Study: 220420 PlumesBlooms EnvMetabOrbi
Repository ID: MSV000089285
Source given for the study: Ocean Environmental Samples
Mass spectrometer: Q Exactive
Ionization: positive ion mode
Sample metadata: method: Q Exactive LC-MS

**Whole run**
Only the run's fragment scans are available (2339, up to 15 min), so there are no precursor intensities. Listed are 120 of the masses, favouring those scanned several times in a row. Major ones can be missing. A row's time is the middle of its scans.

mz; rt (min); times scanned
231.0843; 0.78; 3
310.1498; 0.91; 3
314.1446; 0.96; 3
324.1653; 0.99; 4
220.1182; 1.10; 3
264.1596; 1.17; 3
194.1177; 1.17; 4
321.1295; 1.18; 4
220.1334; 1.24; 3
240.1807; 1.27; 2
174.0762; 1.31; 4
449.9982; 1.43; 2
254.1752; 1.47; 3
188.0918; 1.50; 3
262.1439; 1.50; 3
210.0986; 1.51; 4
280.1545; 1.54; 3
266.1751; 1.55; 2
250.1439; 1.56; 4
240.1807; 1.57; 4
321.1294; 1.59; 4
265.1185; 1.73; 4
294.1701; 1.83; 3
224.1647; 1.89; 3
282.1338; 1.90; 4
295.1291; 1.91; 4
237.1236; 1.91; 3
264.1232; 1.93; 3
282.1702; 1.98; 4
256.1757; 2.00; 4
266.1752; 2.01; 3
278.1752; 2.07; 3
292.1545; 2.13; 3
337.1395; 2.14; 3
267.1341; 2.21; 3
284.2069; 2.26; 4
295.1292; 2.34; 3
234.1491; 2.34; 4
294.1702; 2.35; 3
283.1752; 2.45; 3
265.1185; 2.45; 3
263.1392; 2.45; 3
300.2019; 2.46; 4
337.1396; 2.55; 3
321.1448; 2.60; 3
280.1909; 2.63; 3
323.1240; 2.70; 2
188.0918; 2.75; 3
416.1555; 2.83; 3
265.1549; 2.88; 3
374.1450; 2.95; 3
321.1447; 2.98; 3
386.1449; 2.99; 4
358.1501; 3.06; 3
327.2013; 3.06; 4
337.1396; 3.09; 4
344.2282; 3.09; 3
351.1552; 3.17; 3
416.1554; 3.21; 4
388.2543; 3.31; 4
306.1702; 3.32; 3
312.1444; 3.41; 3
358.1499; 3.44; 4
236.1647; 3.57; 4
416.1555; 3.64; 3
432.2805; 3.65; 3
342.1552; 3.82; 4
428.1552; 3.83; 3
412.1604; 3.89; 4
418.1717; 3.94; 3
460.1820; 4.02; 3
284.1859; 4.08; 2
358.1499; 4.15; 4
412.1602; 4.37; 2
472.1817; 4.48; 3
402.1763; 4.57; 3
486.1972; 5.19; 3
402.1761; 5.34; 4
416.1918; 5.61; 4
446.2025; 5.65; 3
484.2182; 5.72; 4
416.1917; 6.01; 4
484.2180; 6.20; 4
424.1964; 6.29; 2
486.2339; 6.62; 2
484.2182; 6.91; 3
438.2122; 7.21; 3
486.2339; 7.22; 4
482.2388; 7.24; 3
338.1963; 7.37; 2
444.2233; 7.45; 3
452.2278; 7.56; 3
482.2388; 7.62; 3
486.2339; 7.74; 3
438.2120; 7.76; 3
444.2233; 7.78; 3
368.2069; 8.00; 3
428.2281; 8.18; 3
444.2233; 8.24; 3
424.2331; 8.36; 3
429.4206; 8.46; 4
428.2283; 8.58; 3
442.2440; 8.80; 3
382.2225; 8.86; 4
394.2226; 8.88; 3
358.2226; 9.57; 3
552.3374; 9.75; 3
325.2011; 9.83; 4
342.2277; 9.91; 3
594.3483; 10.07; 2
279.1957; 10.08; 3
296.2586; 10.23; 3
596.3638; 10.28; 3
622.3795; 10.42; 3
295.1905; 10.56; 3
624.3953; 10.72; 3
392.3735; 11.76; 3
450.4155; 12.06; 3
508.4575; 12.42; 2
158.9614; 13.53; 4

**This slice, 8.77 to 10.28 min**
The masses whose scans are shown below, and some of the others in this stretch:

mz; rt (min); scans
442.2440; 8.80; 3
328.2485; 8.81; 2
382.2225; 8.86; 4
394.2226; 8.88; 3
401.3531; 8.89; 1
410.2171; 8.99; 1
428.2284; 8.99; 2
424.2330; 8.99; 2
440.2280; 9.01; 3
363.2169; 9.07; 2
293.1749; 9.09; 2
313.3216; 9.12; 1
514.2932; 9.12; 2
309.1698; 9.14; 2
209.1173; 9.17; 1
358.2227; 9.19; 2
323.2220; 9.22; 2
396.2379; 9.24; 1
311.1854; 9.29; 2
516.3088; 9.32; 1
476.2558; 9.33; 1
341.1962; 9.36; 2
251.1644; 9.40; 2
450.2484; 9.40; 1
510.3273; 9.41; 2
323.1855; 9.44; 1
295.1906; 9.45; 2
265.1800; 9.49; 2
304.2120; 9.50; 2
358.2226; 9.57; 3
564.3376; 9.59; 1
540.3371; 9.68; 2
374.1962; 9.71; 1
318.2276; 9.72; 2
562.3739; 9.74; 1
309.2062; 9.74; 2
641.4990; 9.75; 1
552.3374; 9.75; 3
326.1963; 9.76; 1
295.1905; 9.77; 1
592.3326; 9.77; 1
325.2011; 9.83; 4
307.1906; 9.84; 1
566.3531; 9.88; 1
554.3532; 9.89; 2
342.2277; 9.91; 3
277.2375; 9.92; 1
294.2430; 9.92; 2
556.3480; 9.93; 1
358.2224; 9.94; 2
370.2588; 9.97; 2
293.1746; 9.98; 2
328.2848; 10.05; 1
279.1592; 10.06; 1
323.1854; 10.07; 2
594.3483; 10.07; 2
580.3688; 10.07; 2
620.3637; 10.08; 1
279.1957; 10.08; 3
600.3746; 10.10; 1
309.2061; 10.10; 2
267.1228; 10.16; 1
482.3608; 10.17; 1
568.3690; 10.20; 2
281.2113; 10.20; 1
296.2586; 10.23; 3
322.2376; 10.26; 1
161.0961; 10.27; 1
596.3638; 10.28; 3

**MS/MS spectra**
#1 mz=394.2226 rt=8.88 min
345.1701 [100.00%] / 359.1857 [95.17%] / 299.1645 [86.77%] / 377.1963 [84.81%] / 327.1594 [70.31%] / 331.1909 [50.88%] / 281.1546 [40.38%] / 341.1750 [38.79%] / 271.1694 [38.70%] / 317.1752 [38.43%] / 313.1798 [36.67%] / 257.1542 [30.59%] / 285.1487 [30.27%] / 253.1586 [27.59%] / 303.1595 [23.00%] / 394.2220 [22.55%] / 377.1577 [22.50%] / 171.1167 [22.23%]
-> Likely formula C21H28O6 ([M+NH4]+, ion C21H32NO6+). Confidence 0.98.
Fragment ions:
394.2220 C21H32NO6+ (precursor)
377.1963 C21H29O6+ loss of NH3
359.1857 C21H27O5+ loss of H2O + NH3
345.1701 C20H25O5+
341.1750 C21H25O4+ loss of 2 H2O + NH3
331.1909 C20H27O4+ loss of CH5NO2
327.1594 C20H23O4+
317.1752 C19H25O4+ loss of C2H7NO2
313.1798 C20H25O3+
303.1595 C18H23O4+ loss of C3H9NO2
299.1645 C19H23O3+
285.1487 C18H21O3+
281.1546 C19H21O2+
271.1694 C18H23O2+ loss of C3H9NO4
257.1542 C17H21O2+ loss of C4H11NO4
253.1586 C18H21O+
171.1167 C13H15+

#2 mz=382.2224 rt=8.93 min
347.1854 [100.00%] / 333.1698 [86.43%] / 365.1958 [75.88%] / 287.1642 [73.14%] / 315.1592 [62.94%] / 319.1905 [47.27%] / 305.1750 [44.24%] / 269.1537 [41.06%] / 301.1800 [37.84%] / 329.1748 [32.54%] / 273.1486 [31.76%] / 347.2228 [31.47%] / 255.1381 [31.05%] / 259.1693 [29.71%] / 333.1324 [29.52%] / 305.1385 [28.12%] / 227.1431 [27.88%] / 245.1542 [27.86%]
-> Likely formula C20H28O6 ([M+NH4]+, ion C20H32NO6+). Confidence 0.97.
Fragment ions:
365.1958 C20H29O6+ loss of NH3
347.1854 C20H27O5+ loss of H2O + NH3
333.1698 C19H25O5+
329.1748 C20H25O4+ loss of 2 H2O + NH3
319.1905 C19H27O4+ loss of CH5NO2
315.1592 C19H23O4+
305.1750 C18H25O4+ loss of C2H7NO2
305.1385 C17H21O5+
301.1800 C19H25O3+
287.1642 C18H23O3+
273.1486 C17H21O3+
269.1537 C18H21O2+
259.1693 C17H23O2+ loss of C3H9NO4
255.1381 C17H19O2+
245.1542 C16H21O2+ loss of C4H11NO4

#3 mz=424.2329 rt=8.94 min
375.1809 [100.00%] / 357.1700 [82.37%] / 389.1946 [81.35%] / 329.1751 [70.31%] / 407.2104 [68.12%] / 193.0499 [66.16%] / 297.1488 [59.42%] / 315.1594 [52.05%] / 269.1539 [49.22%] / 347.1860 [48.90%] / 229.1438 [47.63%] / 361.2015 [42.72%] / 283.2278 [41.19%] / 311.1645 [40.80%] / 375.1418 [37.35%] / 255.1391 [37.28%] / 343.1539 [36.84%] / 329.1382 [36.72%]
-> Likely formula C22H30O7 ([M+NH4]+, ion C22H34NO7+). Confidence 0.95.
Fragment ions:
375.1809 C21H27O6+
361.2015 C21H29O5+ loss of CH5NO2
357.1700 C21H25O5+
347.1860 C20H27O5+ loss of C2H7NO2
343.1539 C20H23O5+
329.1751 C20H25O4+
329.1382 C19H21O5+
315.1594 C19H23O4+
311.1645 C20H23O3+
297.1488 C19H21O3+
283.2278 C17H31O3+ loss of C5H3NO4
229.1438 C12H21O4+ loss of C10H13NO3
193.0499 C10H9O4+

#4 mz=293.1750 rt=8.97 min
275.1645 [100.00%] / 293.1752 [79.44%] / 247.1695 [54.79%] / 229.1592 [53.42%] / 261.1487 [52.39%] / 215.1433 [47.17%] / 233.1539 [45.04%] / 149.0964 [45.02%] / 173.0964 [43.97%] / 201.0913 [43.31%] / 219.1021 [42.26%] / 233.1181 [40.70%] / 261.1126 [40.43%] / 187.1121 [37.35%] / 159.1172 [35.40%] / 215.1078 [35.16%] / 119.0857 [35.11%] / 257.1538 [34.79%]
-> Ion formula C17H25O4+; adduct and structure open. Confidence 1.00.
Fragment ions:
293.1752 C17H25O4+ (precursor)
275.1645 C17H23O3+ loss of H2O
261.1487 C16H21O3+ loss of CH4O
257.1538 C17H21O2+ loss of 2 H2O
247.1695 C16H23O2+ loss of CH2O2
233.1539 C15H21O2+ loss of C2H4O2
233.1181 C14H17O3+ loss of C3H8O
229.1592 C16H21O+ loss of CH2O2 + H2O
219.1021 C13H15O3+ loss of C4H10O
215.1433 C15H19O+ loss of C2H6O3
215.1078 C14H15O2+
187.1121 C13H15O+ loss of C4H10O3
173.0964 C12H13O+ loss of C5H12O3
159.1172 C12H15+ loss of C5H10O4
149.0964 C10H13O+ loss of C7H12O3
119.0857 C9H11+ loss of C8H14O4

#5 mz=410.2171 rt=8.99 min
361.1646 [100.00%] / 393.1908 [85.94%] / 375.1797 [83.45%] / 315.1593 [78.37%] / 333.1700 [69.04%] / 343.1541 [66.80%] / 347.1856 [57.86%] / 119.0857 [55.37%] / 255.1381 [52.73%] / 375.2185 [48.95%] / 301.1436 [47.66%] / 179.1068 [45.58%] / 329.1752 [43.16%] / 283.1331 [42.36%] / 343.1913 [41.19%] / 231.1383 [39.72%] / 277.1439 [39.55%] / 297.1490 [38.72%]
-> Likely formula C21H28O7 ([M+NH4]+, ion C21H32NO7+). Confidence 0.96.
Fragment ions:
393.1908 C21H29O7+ loss of NH3
375.1797 C21H27O6+ loss of H2O + NH3
361.1646 C20H25O6+
347.1856 C20H27O5+ loss of CH5NO2
343.1541 C20H23O5+
333.1700 C19H25O5+ loss of C2H7NO2
329.1752 C20H25O4+
315.1593 C19H23O4+
301.1436 C18H21O4+
297.1490 C19H21O3+
283.1331 C18H19O3+
277.1439 C16H21O4+ loss of C5H11NO3
231.1383 C15H19O2+ loss of C6H13NO5
179.1068 C11H15O2+
119.0857 C9H11+

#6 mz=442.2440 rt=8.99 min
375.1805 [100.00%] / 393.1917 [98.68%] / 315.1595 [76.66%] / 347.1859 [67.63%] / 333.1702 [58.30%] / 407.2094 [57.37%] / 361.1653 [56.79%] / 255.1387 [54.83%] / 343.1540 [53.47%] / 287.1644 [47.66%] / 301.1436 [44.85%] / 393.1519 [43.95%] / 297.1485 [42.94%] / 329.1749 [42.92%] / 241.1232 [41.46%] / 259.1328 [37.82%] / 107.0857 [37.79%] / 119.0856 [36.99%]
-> Likely formula C22H32O8 ([M+NH4]+, ion C22H36NO8+). Confidence 0.97.
Fragment ions:
393.1917 C21H29O7+
375.1805 C21H27O6+
361.1653 C20H25O6+
347.1859 C20H27O5+
343.1540 C20H23O5+
333.1702 C19H25O5+
329.1749 C20H25O4+
315.1595 C19H23O4+
297.1485 C19H21O3+
241.1232 C16H17O2+
119.0856 C9H11+
107.0857 C8H11+

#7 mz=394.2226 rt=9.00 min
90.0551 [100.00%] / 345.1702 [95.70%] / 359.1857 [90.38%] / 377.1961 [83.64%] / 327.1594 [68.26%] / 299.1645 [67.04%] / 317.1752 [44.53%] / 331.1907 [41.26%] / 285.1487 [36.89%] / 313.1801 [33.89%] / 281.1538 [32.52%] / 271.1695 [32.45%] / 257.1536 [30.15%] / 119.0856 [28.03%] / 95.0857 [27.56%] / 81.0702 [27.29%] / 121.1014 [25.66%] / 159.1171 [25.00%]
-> Ion formula C21H32NO6+; adduct and structure open. Confidence 1.00.
Fragment ions:
377.1961 C21H29O6+ loss of NH3
359.1857 C21H27O5+ loss of H2O + NH3
345.1702 C20H25O5+
331.1907 C20H27O4+ loss of CH5NO2
327.1594 C20H23O4+
317.1752 C19H25O4+ loss of C2H7NO2
313.1801 C20H25O3+
299.1645 C19H23O3+
285.1487 C18H21O3+
281.1538 C19H21O2+
271.1695 C18H23O2+ loss of C3H9NO4
257.1536 C17H21O2+ loss of C4H11NO4
159.1171 C12H15+
121.1014 C9H13+
119.0856 C9H11+
95.0857 C7H11+
81.0702 C6H9+

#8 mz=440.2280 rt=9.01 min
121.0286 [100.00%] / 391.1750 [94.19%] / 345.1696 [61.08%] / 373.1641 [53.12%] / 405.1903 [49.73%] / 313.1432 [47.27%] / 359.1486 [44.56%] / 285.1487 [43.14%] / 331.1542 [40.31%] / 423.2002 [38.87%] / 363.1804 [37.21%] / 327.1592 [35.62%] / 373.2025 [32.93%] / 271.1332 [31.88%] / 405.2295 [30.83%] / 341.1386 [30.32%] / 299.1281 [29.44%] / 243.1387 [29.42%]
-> Likely formula C22H30O8 ([M+NH4]+, ion C22H34NO8+). Confidence 0.96.
Fragment ions:
405.1903 C22H29O7+ loss of H2O + NH3
391.1750 C21H27O7+
373.1641 C21H25O6+
363.1804 C20H27O6+ loss of C2H7NO2
359.1486 C20H23O6+
345.1696 C20H25O5+
341.1386 C20H21O5+
331.1542 C19H23O5+
327.1592 C20H23O4+
313.1432 C19H21O4+
243.1387 C16H19O2+ loss of C6H15NO6
121.0286 C7H5O2+

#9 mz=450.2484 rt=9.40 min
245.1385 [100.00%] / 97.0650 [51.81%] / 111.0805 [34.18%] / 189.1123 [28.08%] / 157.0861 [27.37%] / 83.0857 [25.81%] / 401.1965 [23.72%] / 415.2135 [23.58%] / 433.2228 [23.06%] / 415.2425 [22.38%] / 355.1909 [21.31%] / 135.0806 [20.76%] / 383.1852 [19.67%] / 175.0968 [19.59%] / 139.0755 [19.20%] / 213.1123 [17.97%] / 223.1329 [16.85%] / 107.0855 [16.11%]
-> Best ion formula, uncertain: C24H36NO7+. Confidence 0.64.
Fragment ions:
433.2228 C24H33O7+ loss of NH3
401.1965 C23H29O6+
383.1852 C23H27O5+
355.1909 C22H27O4+
245.1385 C12H21O5+
223.1329 C13H19O3+
213.1123 C11H17O4+
189.1123 C9H17O4+
175.0968 C8H15O4+
157.0861 C8H13O3+
139.0755 C8H11O2+
135.0806 C9H11O+
111.0805 C7H11O+
107.0855 C8H11+
97.0650 C6H9O+
83.0857 C6H11+

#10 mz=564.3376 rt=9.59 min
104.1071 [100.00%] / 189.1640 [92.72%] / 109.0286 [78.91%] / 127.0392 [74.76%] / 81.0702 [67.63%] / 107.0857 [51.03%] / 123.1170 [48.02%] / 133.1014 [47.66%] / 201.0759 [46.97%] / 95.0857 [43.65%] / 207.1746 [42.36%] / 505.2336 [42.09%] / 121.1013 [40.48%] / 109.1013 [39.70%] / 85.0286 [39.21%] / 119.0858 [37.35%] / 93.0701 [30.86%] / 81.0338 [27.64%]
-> Ranked ion formulas (unconfirmed): C27H50NO11+ 0.62. Assuming C27H50NO11+: assigned product ions: 207.1746 C14H23O+, 201.0759 C9H13O5+, 189.1640 C14H21+, 133.1014 C10H13+, 127.0392 C6H7O3+, 123.1170 C9H15+, 121.1013 C9H13+, 119.0858 C9H11+, 109.1013 C8H13+, 109.0286 C6H5O2+, 107.0857 C8H11+, 95.0857 C7H11+, 93.0701 C7H9+, 85.0286 C4H5O2+, 81.0702 C6H9+, 81.0338 C5H5O+. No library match.

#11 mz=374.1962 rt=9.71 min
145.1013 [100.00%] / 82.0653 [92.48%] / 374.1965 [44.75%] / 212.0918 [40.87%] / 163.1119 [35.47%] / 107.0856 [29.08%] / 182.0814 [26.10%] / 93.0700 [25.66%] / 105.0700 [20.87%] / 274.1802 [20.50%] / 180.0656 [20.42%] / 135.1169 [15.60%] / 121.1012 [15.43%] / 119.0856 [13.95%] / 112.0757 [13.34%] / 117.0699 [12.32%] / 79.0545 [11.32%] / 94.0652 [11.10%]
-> Ion formula C21H28NO5+; adduct and structure open. Confidence 0.99.
Fragment ions:
374.1965 C21H28NO5+ (precursor)
274.1802 C17H24NO2+ loss of C4H4O3
212.0918 C10H14NO4+ loss of C11H14O
182.0814 C9H12NO3+ loss of C12H16O2
180.0656 C9H10NO3+ loss of C12H18O2
163.1119 C11H15O+
145.1013 C11H13+
135.1169 C10H15+
121.1012 C9H13+
119.0856 C9H11+
117.0699 C9H9+
112.0757 C6H10NO+
107.0856 C8H11+
105.0700 C8H9+
94.0652 C6H8N+
93.0700 C7H9+
82.0653 C5H8N+
79.0545 C6H7+

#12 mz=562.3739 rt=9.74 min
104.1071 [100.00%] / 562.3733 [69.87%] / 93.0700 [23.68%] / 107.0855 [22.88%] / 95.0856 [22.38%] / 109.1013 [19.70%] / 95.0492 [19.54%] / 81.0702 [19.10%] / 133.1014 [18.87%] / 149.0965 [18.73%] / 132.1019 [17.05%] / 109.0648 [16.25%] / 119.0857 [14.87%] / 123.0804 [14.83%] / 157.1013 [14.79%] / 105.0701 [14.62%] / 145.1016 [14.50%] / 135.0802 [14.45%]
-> Ion formula C32H52NO7+; adduct and structure open. Confidence 1.00.
Fragment ions:
562.3733 C32H52NO7+ (precursor)
157.1013 C12H13+
149.0965 C10H13O+
145.1016 C11H13+
135.0802 C9H11O+
133.1014 C10H13+
132.1019 C6H14NO2+
123.0804 C8H11O+
119.0857 C9H11+
109.1013 C8H13+
109.0648 C7H9O+
107.0855 C8H11+
105.0701 C8H9+
104.1071 C5H14NO+
95.0856 C7H11+
95.0492 C6H7O+
93.0700 C7H9+
81.0702 C6H9+

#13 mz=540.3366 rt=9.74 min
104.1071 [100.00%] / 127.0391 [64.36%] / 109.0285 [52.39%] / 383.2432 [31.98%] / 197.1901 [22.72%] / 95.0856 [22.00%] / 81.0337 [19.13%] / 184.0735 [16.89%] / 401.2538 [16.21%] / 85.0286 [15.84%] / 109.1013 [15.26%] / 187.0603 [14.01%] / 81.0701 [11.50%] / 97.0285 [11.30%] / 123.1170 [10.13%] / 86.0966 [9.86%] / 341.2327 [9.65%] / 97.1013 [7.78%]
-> Ion formula C25H50NO11+; adduct and structure open. Confidence 0.97.
Fragment ions:
197.1901 C13H25O+
187.0603 C8H11O5+
127.0391 C6H7O3+
123.1170 C9H15+
109.1013 C8H13+
109.0285 C6H5O2+
97.1013 C7H13+
97.0285 C5H5O2+
95.0856 C7H11+
85.0286 C4H5O2+
81.0701 C6H9+
81.0337 C5H5O+

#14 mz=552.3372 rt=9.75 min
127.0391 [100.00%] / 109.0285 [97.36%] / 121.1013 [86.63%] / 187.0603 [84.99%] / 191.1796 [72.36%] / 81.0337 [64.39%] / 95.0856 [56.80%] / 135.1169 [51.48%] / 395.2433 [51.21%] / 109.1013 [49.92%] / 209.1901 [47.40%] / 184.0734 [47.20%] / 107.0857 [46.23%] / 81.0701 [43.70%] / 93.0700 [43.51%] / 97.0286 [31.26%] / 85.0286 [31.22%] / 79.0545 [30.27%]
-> Fragments with one fitting formula: 135.1169 C10H15+, 127.0391 C6H7O3+, 121.1013 C9H13+, 109.1013 C8H13+, 109.0285 C6H5O2+, 107.0857 C8H11+, 97.0286 C5H5O2+, 95.0856 C7H11+, 93.0700 C7H9+, 85.0286 C4H5O2+, 81.0701 C6H9+, 81.0337 C5H5O+, 79.0545 C6H7+. Ranked ion formulas (unconfirmed): C30H50NO6S+ 0.15. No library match.

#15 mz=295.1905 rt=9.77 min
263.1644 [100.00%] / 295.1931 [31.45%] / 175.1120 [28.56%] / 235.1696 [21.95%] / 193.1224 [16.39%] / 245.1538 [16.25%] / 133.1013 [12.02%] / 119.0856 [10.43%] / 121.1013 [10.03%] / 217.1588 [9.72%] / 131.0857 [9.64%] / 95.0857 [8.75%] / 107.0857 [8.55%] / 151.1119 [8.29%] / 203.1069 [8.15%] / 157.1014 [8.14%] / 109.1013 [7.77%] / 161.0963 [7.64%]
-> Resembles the [M+H]+ spectrum of Methyl jasmonate (CCC=CCC1C(=O)CCC1CC(=O)OC, m/z 225.1485); the precursor differs by +C4H6O. Likely C17H26O4, observed as [M+H]+. The scaffold is a hypothesis.
Fragment ions:
295.1931 C17H27O4+ (precursor)
263.1644 C16H23O3+ loss of CH4O
245.1538 C16H21O2+
235.1696 C15H23O2+ loss of C2H4O2
217.1588 C15H21O+ loss of C2H6O3
193.1224 C12H17O2+ loss of C5H10O2
175.1120 C12H15O+ loss of C5H12O3
161.0963 C11H13O+ loss of C6H14O3
151.1119 C10H15O+ loss of C7H12O3
133.1013 C10H13+ loss of C7H14O4
131.0857 C10H11+ loss of C7H16O4
121.1013 C9H13+ loss of C8H14O4
119.0856 C9H11+ loss of C8H16O4
109.1013 C8H13+ loss of C9H14O4
107.0857 C8H11+ loss of C9H16O4
95.0857 C7H11+

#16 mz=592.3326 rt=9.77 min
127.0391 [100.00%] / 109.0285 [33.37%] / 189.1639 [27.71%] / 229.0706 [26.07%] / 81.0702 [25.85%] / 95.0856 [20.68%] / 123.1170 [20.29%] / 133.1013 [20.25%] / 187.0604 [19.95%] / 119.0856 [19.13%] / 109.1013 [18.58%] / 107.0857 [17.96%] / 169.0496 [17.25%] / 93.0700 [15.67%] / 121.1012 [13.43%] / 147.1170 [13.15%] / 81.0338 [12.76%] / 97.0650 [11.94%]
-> Likely formula C28H46O12 ([M+NH4]+, ion C28H50NO12+). Confidence 0.98.
Fragment ions:
229.0706 C10H13O6+
189.1639 C14H21+
187.0604 C8H11O5+
169.0496 C8H9O4+
147.1170 C11H15+
133.1013 C10H13+
127.0391 C6H7O3+
123.1170 C9H15+
121.1012 C9H13+
119.0856 C9H11+
109.1013 C8H13+
109.0285 C6H5O2+
107.0857 C8H11+
97.0650 C6H9O+
95.0856 C7H11+
93.0700 C7H9+
81.0702 C6H9+
81.0338 C5H5O+

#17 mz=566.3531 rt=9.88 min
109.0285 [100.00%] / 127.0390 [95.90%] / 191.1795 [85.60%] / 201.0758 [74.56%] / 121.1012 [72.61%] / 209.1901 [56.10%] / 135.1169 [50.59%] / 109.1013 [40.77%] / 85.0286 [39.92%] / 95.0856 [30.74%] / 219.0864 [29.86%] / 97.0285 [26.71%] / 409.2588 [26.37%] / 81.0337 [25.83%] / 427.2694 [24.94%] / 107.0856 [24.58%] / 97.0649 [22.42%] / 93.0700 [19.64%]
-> Likely formula C27H48O11 ([M+NH4]+, ion C27H52NO11+). Confidence 0.97.
Fragment ions:
219.0864 C9H15O6+
209.1901 C14H25O+
201.0758 C9H13O5+
191.1795 C14H23+
135.1169 C10H15+
127.0390 C6H7O3+
121.1012 C9H13+
109.1013 C8H13+
109.0285 C6H5O2+
107.0856 C8H11+
97.0649 C6H9O+
97.0285 C5H5O2+
95.0856 C7H11+
93.0700 C7H9+
85.0286 C4H5O2+
81.0337 C5H5O+

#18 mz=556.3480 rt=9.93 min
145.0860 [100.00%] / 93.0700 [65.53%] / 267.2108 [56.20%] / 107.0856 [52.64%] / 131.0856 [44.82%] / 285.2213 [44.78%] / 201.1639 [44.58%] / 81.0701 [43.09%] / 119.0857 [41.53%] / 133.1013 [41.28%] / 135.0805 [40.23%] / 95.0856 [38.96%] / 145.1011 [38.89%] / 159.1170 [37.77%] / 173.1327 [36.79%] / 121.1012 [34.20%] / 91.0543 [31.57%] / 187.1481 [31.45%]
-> Likely formula C29H46O9 ([M+NH4]+, ion C29H50NO9+). Confidence 0.90.
Fragment ions:
285.2213 C20H29O+
267.2108 C20H27+
201.1639 C15H21+
187.1481 C14H19+
173.1327 C13H17+
159.1170 C12H15+
145.1011 C11H13+
145.0860 C7H13O3+
135.0805 C9H11O+
133.1013 C10H13+
131.0856 C10H11+
121.1012 C9H13+
119.0857 C9H11+
107.0856 C8H11+
95.0856 C7H11+
93.0700 C7H9+
91.0543 C7H7+
81.0701 C6H9+

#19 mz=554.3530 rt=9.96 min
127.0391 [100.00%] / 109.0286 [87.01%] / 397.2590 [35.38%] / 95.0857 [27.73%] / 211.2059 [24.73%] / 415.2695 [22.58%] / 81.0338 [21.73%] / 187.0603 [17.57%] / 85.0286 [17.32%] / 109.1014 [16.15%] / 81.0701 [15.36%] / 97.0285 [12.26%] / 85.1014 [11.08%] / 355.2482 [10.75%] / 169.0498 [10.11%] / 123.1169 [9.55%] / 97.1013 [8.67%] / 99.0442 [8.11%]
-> Likely formula C26H48O11 ([M+NH4]+, ion C26H52NO11+). Confidence 0.99. Likely class: Saccharolipids.
Fragment ions:
211.2059 C14H27O+
187.0603 C8H11O5+
169.0498 C8H9O4+
127.0391 C6H7O3+
123.1169 C9H15+
109.1014 C8H13+
109.0286 C6H5O2+
99.0442 C5H7O2+
97.1013 C7H13+
97.0285 C5H5O2+
95.0857 C7H11+
85.1014 C6H13+
85.0286 C4H5O2+
81.0701 C6H9+
81.0338 C5H5O+

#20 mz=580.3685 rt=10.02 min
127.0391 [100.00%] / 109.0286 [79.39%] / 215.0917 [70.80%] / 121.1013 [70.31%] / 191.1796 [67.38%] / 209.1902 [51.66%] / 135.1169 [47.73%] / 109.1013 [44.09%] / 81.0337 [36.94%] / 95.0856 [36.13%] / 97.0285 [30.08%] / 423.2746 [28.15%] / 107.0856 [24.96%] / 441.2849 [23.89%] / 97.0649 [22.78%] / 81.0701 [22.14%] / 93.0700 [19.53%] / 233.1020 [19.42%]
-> Likely formula C28H50O11 ([M+NH4]+, ion C28H54NO11+). Confidence 0.97.
Fragment ions:
233.1020 C10H17O6+
215.0917 C10H15O5+
209.1902 C14H25O+
191.1796 C14H23+
135.1169 C10H15+
127.0391 C6H7O3+
121.1013 C9H13+
109.1013 C8H13+
109.0286 C6H5O2+
107.0856 C8H11+
97.0649 C6H9O+
97.0285 C5H5O2+
95.0856 C7H11+
93.0700 C7H9+
81.0701 C6H9+
81.0337 C5H5O+

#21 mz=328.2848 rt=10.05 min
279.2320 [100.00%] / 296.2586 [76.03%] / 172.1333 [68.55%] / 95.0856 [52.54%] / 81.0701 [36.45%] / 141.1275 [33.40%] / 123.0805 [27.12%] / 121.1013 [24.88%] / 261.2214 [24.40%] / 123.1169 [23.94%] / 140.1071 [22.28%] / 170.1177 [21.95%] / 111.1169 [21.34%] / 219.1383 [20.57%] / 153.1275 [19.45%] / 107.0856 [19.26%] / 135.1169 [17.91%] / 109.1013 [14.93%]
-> Ion formula C19H38NO3+; adduct and structure open. Confidence 1.00.
Fragment ions:
296.2586 C18H34NO2+ loss of CH4O
279.2320 C18H31O2+
261.2214 C18H29O+
172.1333 C9H18NO2+ loss of C10H20O
170.1177 C9H16NO2+ loss of C10H22O
153.1275 C10H17O+ loss of C9H21NO2
141.1275 C9H17O+ loss of C10H21NO2
140.1071 C8H14NO+ loss of C11H24O2
135.1169 C10H15+
123.1169 C9H15+
123.0805 C8H11O+
121.1013 C9H13+
111.1169 C8H15+
109.1013 C8H13+
107.0856 C8H11+
95.0856 C7H11+
81.0701 C6H9+

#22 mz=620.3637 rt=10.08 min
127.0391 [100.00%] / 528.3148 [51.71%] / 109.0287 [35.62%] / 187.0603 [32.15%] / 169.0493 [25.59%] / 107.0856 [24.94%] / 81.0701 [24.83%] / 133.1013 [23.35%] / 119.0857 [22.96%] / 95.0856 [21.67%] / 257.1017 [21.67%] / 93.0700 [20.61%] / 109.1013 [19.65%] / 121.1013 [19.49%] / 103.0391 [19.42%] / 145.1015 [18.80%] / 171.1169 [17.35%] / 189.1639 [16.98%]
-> Likely formula C30H50O12 ([M+NH4]+, ion C30H54NO12+). Confidence 0.93.
Fragment ions:
257.1017 C12H17O6+
189.1639 C14H21+
187.0603 C8H11O5+
171.1169 C13H15+
169.0493 C8H9O4+
145.1015 C11H13+
133.1013 C10H13+
127.0391 C6H7O3+
121.1013 C9H13+
119.0857 C9H11+
109.1013 C8H13+
109.0287 C6H5O2+
107.0856 C8H11+
103.0391 C4H7O3+
95.0856 C7H11+
93.0700 C7H9+
81.0701 C6H9+

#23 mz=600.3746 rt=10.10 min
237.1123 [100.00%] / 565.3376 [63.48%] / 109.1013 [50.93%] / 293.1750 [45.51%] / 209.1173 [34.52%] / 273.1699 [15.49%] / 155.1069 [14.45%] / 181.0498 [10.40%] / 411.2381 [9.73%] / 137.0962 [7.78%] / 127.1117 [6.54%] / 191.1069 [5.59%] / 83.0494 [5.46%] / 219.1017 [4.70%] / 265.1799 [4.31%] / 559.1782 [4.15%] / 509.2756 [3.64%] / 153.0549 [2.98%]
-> Likely formula C31H50O10 ([M+NH4]+, ion C31H54NO10+). Confidence 0.84.
Fragment ions:
565.3376 C31H49O9+ loss of H2O + NH3
411.2381 C22H35O7+ loss of C9H19NO3
293.1750 C17H25O4+
273.1699 C14H25O5+
265.1799 C16H25O3+
237.1123 C13H17O4+
219.1017 C13H15O3+
209.1173 C12H17O3+
191.1069 C12H15O2+
181.0498 C9H9O4+
155.1069 C9H15O2+
137.0962 C9H13O+
127.1117 C8H15O+
109.1013 C8H13+
83.0494 C5H7O+

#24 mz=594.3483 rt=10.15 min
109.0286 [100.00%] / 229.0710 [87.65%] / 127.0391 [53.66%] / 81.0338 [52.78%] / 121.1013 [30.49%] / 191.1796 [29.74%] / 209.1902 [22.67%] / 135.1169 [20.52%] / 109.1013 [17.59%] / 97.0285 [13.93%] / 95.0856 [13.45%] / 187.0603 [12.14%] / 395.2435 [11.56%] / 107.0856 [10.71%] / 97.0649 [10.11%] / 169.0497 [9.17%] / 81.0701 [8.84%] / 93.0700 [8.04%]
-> Likely formula C28H48O12 ([M+NH4]+, ion C28H52NO12+). Confidence 0.99.
Fragment ions:
229.0710 C10H13O6+
209.1902 C14H25O+
191.1796 C14H23+
187.0603 C8H11O5+
169.0497 C8H9O4+
135.1169 C10H15+
127.0391 C6H7O3+
121.1013 C9H13+
109.1013 C8H13+
109.0286 C6H5O2+
107.0856 C8H11+
97.0649 C6H9O+
97.0285 C5H5O2+
95.0856 C7H11+
93.0700 C7H9+
81.0701 C6H9+
81.0338 C5H5O+

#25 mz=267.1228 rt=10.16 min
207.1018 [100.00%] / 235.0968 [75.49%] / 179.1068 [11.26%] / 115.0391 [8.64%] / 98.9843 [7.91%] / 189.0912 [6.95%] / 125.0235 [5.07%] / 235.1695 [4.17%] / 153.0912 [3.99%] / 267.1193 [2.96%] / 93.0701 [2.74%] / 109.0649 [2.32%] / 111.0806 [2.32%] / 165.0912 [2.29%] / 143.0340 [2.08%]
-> Likely formula C14H18O5 ([M+H]+, ion C14H19O5+). Confidence 0.86.
Fragment ions:
235.0968 C13H15O4+ loss of CH4O
207.1018 C12H15O3+ loss of C2H4O2
189.0912 C12H13O2+ loss of C2H6O3
179.1068 C11H15O2+ loss of C3H4O3
125.0235 C6H5O3+ loss of C8H14O2
115.0391 C5H7O3+ loss of C9H12O2

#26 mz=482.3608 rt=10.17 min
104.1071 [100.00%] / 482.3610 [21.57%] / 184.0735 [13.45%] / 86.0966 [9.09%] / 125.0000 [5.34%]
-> Likely the lipid LPC O-16:0 (C24H52NO6P, [M+H]+). Confidence 0.84.
Fragment ions:
482.3610 C24H53NO6P+ (precursor)
184.0735 C5H15NO4P+
125.0000 C2H6O4P+
104.1071 C5H14NO+
86.0966 C5H12N+

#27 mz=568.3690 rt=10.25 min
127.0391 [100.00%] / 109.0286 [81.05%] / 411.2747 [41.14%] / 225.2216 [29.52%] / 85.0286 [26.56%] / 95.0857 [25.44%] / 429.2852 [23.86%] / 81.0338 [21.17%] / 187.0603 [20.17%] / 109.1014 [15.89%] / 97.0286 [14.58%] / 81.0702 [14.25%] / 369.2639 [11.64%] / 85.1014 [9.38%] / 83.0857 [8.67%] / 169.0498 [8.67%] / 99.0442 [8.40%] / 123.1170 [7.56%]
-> Likely formula C27H50O11 ([M+NH4]+, ion C27H54NO11+). Confidence 0.99. Likely class: Saccharolipids.
Fragment ions:
225.2216 C15H29O+
187.0603 C8H11O5+
169.0498 C8H9O4+
127.0391 C6H7O3+
123.1170 C9H15+
109.1014 C8H13+
109.0286 C6H5O2+
99.0442 C5H7O2+
97.0286 C5H5O2+
95.0857 C7H11+
85.1014 C6H13+
85.0286 C4H5O2+
83.0857 C6H11+
81.0702 C6H9+
81.0338 C5H5O+

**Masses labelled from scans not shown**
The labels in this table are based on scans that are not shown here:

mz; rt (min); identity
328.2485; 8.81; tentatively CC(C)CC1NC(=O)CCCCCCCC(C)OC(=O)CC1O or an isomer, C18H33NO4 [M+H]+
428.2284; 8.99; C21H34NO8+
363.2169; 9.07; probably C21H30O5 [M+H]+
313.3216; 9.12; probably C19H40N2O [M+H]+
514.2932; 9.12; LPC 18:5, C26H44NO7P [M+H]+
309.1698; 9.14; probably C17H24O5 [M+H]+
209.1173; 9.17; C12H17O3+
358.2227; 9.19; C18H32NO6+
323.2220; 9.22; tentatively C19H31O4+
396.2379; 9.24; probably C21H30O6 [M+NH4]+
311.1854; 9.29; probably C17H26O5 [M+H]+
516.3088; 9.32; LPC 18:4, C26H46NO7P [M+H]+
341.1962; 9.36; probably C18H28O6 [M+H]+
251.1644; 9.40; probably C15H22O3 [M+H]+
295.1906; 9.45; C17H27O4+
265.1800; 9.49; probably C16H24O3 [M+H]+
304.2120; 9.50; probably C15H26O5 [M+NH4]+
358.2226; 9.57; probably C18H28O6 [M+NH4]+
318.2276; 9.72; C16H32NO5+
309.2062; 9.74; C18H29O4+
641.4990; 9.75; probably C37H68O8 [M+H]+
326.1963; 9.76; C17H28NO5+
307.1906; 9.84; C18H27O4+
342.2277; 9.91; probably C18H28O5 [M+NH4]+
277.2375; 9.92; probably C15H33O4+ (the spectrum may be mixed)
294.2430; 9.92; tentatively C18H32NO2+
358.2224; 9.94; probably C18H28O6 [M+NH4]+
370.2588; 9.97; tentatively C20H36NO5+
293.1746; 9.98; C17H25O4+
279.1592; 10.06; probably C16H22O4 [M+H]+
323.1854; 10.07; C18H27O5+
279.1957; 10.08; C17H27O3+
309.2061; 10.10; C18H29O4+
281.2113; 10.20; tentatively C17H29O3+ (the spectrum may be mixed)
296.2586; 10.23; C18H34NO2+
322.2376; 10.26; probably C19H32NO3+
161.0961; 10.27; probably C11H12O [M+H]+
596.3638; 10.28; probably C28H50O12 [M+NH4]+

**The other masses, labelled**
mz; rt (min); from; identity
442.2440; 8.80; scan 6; probably C22H32O8 [M+NH4]+
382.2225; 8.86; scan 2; probably C20H28O6 [M+NH4]+
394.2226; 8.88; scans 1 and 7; probably C21H28O6 [M+NH4]+
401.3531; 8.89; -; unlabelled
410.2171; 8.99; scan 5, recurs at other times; probably C21H28O7 [M+NH4]+ (perhaps background, or a peak's tail)
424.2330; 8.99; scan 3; probably C22H30O7 [M+NH4]+
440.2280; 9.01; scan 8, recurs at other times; probably C22H30O8 [M+NH4]+ (perhaps background, or a peak's tail)
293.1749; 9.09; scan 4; C17H25O4+
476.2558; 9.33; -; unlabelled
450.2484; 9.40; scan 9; tentatively C24H36NO7+
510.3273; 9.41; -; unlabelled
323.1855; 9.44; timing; probably [M+H-H2O]+ of the molecule that gives 341.1962 (C18H28O6)
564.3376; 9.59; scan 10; unlabelled
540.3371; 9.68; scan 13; C25H50NO11+
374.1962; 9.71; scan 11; C21H28NO5+
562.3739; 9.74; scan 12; C32H52NO7+
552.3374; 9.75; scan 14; unlabelled
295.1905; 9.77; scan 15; probably C17H26O4 [M+H]+
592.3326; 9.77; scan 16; probably C28H46O12 [M+NH4]+
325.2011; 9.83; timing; probably [M+H]+ of the molecule that gives 342.2277 (C18H28O5)
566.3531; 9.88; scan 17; probably C27H48O11 [M+NH4]+
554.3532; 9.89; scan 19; probably C26H48O11 [M+NH4]+
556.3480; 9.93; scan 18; probably C29H46O9 [M+NH4]+
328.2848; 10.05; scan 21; C19H38NO3+
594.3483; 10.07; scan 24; probably C28H48O12 [M+NH4]+
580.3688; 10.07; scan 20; probably C28H50O11 [M+NH4]+
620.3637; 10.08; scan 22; probably C30H50O12 [M+NH4]+
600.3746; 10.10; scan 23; probably C31H50O10 [M+NH4]+
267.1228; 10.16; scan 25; probably C14H18O5 [M+H]+
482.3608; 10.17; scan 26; likely LPC O-16:0, C24H52NO6P [M+H]+
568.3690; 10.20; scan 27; probably C27H50O11 [M+NH4]+

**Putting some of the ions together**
- At 9.36 min, 2 masses probably come from one molecule, C18H28O6: 341.1962 [M+H]+ and 323.1855 [M+H-H2O]+.
- At 9.91 min, 2 masses probably come from one molecule, C18H28O5: 342.2277 [M+NH4]+ and 325.2011 [M+H]+.